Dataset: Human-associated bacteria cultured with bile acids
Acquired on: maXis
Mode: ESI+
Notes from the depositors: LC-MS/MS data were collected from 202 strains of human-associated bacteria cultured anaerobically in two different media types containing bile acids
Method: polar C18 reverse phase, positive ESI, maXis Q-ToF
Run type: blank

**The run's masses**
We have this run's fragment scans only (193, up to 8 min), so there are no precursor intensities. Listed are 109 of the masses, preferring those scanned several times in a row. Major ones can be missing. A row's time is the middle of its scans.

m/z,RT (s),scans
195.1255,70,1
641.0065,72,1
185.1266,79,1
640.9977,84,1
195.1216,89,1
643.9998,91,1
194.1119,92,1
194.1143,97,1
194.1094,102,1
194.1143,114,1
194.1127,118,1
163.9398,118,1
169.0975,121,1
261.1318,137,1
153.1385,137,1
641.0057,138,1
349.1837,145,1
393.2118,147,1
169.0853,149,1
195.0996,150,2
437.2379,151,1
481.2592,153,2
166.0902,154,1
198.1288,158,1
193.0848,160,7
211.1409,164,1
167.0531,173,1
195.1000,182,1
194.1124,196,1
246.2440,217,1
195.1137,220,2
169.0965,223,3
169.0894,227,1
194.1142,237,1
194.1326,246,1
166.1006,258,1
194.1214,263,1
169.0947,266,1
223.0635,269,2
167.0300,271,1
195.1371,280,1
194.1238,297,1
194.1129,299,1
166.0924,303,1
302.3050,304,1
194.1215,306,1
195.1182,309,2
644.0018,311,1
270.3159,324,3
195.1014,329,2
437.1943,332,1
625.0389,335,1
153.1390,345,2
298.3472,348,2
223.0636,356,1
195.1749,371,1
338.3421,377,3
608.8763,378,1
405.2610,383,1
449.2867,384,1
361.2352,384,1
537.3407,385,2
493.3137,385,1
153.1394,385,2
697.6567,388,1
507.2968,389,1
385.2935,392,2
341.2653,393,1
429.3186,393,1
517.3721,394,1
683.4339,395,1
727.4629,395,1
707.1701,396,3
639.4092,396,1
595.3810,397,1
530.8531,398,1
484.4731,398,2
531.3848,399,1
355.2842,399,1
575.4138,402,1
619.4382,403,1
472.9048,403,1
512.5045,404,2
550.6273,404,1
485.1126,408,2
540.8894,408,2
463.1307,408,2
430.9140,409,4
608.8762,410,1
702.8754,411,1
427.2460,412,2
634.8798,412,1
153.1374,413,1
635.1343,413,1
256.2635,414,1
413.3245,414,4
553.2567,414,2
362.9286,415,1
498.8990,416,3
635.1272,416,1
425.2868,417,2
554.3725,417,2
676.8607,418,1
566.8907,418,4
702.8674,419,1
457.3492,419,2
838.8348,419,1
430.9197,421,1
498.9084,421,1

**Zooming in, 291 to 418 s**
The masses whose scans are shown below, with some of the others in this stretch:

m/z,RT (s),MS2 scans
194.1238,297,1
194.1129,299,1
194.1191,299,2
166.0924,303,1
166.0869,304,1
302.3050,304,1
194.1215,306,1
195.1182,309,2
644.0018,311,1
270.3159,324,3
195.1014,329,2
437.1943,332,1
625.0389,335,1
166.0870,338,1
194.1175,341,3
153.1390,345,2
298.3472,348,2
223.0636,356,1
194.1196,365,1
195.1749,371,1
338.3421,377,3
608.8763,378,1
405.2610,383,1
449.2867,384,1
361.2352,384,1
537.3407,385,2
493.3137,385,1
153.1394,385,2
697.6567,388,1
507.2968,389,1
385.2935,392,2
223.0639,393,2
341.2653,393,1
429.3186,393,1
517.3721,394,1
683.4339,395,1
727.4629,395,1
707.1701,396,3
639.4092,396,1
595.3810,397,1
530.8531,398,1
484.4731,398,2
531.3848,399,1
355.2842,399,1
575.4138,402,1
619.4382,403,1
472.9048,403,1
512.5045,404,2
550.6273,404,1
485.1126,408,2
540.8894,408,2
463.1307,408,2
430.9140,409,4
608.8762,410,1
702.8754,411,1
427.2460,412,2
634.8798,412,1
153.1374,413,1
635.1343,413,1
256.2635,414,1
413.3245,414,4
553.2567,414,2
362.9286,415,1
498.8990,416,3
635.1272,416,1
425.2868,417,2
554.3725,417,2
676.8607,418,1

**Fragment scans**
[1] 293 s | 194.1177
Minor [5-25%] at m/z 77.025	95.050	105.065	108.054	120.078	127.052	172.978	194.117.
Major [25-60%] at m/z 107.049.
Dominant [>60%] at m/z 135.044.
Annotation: Best ion formula, uncertain: C11H16NO2+. A better scan would help confirm this.
Fragment ions:
  107.049: C7H7O+ loss of C4H9NO
  135.044: C8H7O2+ loss of C3H9N
  194.117: precursor

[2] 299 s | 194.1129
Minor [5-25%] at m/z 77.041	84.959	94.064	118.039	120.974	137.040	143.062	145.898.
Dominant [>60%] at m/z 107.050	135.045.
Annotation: Unassigned.

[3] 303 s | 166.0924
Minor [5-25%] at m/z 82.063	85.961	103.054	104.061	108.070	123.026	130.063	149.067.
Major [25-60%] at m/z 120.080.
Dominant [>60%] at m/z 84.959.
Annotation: No annotation.

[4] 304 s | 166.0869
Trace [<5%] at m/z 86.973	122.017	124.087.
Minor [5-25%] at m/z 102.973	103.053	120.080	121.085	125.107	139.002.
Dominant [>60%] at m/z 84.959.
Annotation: Composition C9H12NO2+; not identified further. A better scan would help confirm this. Much of the strong signal is not assigned to this ion.

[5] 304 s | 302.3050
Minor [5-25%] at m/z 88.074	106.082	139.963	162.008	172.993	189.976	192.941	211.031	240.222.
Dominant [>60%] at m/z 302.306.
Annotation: Best ion formula, uncertain: C18H40NO2+.

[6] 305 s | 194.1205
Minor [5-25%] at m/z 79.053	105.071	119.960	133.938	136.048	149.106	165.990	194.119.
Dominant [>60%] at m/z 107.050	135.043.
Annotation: Fragments with one fitting formula: 105.071 C8H9+.

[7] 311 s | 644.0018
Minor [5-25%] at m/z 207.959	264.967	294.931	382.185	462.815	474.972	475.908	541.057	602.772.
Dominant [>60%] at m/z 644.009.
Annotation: Likely inorganic or metal-containing ion.

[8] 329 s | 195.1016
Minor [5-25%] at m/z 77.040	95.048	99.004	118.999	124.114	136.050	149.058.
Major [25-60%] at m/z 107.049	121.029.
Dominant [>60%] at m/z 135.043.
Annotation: Composition C11H15O3+; not identified further. A better scan would help confirm this.

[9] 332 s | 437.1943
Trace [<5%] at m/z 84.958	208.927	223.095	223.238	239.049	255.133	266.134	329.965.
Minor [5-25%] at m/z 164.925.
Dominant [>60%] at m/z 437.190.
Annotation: Best ion formula, uncertain: C24H30NaO6+.

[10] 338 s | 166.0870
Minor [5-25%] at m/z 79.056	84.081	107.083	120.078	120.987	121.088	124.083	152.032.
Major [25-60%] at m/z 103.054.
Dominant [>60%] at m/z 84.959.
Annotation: Composition C9H12NO2+; not identified further. Much of the strong signal is not assigned to this ion.

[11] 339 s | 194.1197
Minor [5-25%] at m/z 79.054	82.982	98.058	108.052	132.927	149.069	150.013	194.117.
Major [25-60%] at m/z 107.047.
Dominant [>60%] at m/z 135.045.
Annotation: Precursor loses C3H9N to 135.045.

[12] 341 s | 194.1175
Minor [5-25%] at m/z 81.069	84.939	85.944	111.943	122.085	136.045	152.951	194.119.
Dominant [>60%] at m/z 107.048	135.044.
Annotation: Composition C11H16NO2+; not identified further. A better scan would help confirm this.

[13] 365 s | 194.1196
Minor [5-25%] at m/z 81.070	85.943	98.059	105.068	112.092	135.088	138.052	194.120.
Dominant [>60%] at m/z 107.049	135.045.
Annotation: Precursor loses C3H9N to 135.045. Fragments with one fitting formula: 107.049 C7H7O+, 81.070 C6H9+.

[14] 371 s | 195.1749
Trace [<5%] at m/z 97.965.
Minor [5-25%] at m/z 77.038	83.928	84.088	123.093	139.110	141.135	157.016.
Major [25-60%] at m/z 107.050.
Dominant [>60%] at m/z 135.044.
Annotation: C13H23O+; most likely C13H22O as [M+H]+. No structure assigned. Much of the strong signal is not assigned to this ion.

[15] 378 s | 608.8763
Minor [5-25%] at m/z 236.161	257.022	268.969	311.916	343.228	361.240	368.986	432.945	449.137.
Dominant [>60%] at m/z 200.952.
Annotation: Likely inorganic or metal-containing ion. A better scan would help confirm this.

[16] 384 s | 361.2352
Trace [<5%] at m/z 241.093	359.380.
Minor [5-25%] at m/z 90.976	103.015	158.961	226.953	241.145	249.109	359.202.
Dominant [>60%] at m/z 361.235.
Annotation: Best ion formula, uncertain: C20H34NaO4+. A better scan would help confirm this.

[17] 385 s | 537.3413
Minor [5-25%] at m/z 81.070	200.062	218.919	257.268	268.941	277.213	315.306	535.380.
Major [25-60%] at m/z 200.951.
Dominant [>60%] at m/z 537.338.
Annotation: Best ion formula, uncertain: C28H50NaO8+. A better scan would help confirm this.

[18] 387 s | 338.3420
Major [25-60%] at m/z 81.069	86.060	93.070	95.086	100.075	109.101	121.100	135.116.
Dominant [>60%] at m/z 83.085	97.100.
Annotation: Tentatively the lipid FA 22:1 amide (C22H43NO, [M+H]+).
Fragment ions:
  83.085: C6H11+
  86.060: C4H8NO+
  93.070: C7H9+
  95.086: C7H11+
  97.100: C7H13+
  100.075: C5H10NO+
  109.101: C8H13+
  135.116: C10H15+

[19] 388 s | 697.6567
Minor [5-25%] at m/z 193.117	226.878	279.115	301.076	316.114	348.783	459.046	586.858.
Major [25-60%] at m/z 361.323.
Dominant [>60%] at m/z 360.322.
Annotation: Composition C44H86N2NaO2+; not identified further. A better scan would help confirm this.
Fragment ions:
  360.322: C22H43NNaO+

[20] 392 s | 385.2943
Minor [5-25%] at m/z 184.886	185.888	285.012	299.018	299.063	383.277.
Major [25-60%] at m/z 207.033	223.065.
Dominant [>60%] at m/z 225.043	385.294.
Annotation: Likely siloxane background ion.

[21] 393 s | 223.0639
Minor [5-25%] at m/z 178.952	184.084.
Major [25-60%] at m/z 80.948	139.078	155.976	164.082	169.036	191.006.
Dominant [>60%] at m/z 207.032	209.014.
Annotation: Likely siloxane background ion. A better scan would help confirm this.

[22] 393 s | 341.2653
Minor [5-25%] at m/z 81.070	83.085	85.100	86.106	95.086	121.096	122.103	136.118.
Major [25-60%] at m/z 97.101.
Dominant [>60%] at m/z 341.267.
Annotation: Fragments with one fitting formula: 121.096 C4H13N2O2+, 97.101 C7H13+, 95.086 C7H11+, 83.085 C6H11+, 81.070 C6H9+.

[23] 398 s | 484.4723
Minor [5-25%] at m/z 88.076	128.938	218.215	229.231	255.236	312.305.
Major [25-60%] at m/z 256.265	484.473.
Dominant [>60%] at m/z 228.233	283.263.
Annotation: Best ion formula, uncertain: C30H62NO3+.
Fragment ions:
  88.076: C4H10NO+
  228.233: C14H30NO+
  283.263: C18H35O2+
  484.473: precursor

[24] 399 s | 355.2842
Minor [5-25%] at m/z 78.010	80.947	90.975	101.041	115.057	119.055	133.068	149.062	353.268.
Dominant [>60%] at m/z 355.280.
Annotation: Not annotated.

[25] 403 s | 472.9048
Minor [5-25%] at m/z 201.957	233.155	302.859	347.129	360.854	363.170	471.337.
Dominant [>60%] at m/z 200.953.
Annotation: Likely inorganic or metal-containing ion.

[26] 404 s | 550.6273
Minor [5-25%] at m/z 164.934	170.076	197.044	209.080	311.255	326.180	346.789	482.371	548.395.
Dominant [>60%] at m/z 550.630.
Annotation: Best ion formula, uncertain: C38H80N+. A better scan would help confirm this. Much of the strong signal is not assigned to this ion.

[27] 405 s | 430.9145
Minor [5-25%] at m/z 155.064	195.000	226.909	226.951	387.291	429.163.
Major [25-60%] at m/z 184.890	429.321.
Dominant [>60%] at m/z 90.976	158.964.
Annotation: Likely salt cluster ion.

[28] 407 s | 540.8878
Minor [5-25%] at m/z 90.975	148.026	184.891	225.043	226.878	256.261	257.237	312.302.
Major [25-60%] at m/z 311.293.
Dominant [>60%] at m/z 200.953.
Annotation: Likely inorganic or metal-containing ion. A better scan would help confirm this.

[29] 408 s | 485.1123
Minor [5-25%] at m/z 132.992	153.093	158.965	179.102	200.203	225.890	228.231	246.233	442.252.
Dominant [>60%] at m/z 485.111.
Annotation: Best ion formula, uncertain: C23H21F3N2NaO3S+. Another ion of the same compound would help confirm this.

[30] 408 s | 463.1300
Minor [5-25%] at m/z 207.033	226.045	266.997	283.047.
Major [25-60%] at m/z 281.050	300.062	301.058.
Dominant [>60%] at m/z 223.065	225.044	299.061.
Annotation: Unknown.

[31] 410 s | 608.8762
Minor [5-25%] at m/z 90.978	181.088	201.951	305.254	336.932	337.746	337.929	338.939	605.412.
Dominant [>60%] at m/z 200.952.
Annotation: Likely inorganic or metal-containing ion.

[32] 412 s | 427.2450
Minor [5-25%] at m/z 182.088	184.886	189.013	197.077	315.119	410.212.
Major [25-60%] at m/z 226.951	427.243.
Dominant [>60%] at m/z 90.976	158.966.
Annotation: Best ion formula, uncertain: C24H36NaO5+. A better scan would help confirm this. Much of the strong signal is not assigned to this ion.

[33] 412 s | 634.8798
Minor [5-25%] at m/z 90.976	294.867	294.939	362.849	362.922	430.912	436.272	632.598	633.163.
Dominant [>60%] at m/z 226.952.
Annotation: Likely salt cluster ion.

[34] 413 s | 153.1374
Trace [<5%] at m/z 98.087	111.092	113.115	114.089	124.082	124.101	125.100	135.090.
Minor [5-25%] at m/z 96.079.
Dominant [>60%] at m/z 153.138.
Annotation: Fragments with one fitting formula: 111.092 C6H11N2+.

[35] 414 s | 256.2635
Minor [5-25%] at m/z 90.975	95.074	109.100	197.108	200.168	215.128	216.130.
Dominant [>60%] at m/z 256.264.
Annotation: Composition C16H34NO+; not identified further. A better scan would help confirm this.

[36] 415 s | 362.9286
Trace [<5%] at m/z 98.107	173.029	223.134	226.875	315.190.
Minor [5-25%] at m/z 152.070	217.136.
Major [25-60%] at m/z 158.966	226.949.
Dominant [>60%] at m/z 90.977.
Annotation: Likely salt cluster ion.

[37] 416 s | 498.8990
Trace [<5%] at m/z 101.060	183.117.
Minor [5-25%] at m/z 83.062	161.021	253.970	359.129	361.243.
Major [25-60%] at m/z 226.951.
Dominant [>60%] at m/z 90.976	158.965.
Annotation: Likely salt cluster ion.

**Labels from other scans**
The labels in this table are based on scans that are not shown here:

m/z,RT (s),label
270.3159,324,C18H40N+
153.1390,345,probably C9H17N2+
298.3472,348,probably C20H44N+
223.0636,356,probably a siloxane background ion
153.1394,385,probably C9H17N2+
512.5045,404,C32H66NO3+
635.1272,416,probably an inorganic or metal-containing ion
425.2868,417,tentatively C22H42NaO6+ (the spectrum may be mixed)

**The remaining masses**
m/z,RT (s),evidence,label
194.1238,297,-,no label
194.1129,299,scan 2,no label
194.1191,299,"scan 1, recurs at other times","tentatively C11H16NO2+ (perhaps background, or a peak's tail)"
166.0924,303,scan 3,no label
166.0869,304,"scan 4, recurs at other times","probably C9H12NO2+ (the spectrum may be mixed) (perhaps background, or a peak's tail)"
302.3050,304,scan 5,tentatively C18H40NO2+
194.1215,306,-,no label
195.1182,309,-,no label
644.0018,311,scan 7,probably an inorganic or metal-containing ion
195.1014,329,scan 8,probably C11H15O3+
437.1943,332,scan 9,tentatively C24H30NaO6+
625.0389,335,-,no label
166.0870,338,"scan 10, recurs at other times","probably C9H12NO2+ (the spectrum may be mixed) (perhaps background, or a peak's tail)"
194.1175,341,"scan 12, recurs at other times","probably C11H16NO2+ (perhaps background, or a peak's tail)"
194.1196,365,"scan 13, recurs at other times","no label (perhaps background, or a peak's tail)"
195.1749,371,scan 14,probably C13H22O [M+H]+ (the spectrum may be mixed)
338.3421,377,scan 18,"tentatively FA 22:1 amide, C22H43NO [M+H]+, usually a lab contaminant"
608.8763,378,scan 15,probably an inorganic or metal-containing ion
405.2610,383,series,"likely an ethoxylated polymer, in a series with steps of C2H4O"
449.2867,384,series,"likely an ethoxylated polymer, in a series with steps of C2H4O"
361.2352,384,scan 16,"tentatively C20H34NaO4+, in a PEG-type series, so probably a contaminant"
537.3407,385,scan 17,"tentatively C28H50NaO8+, in a PEG-type series, so probably a contaminant"
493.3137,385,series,"likely an ethoxylated polymer, in a series with steps of C2H4O"
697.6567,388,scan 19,probably C44H86N2NaO2+
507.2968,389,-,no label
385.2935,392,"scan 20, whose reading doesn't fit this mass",no label
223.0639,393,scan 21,probably a siloxane background ion
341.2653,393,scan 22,no label
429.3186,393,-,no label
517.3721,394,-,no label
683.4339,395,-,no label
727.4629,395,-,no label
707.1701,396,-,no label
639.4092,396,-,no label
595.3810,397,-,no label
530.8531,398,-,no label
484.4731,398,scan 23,tentatively C30H62NO3+
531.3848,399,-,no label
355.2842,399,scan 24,no label
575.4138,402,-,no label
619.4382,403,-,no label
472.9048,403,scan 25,probably an inorganic or metal-containing ion
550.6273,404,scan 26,tentatively C38H80N+ (the spectrum may be mixed)
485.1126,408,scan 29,tentatively C23H21F3N2NaO3S+
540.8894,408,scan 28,probably an inorganic or metal-containing ion
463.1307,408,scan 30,no label
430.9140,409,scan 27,probably a salt cluster ion
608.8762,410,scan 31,probably an inorganic or metal-containing ion
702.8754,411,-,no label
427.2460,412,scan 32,tentatively C24H36NaO5+ (the spectrum may be mixed)
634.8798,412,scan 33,probably a salt cluster ion
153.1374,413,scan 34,no label
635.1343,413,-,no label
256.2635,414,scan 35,probably C16H34NO+
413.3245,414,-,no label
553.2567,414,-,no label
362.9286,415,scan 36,probably a salt cluster ion
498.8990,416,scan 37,probably a salt cluster ion
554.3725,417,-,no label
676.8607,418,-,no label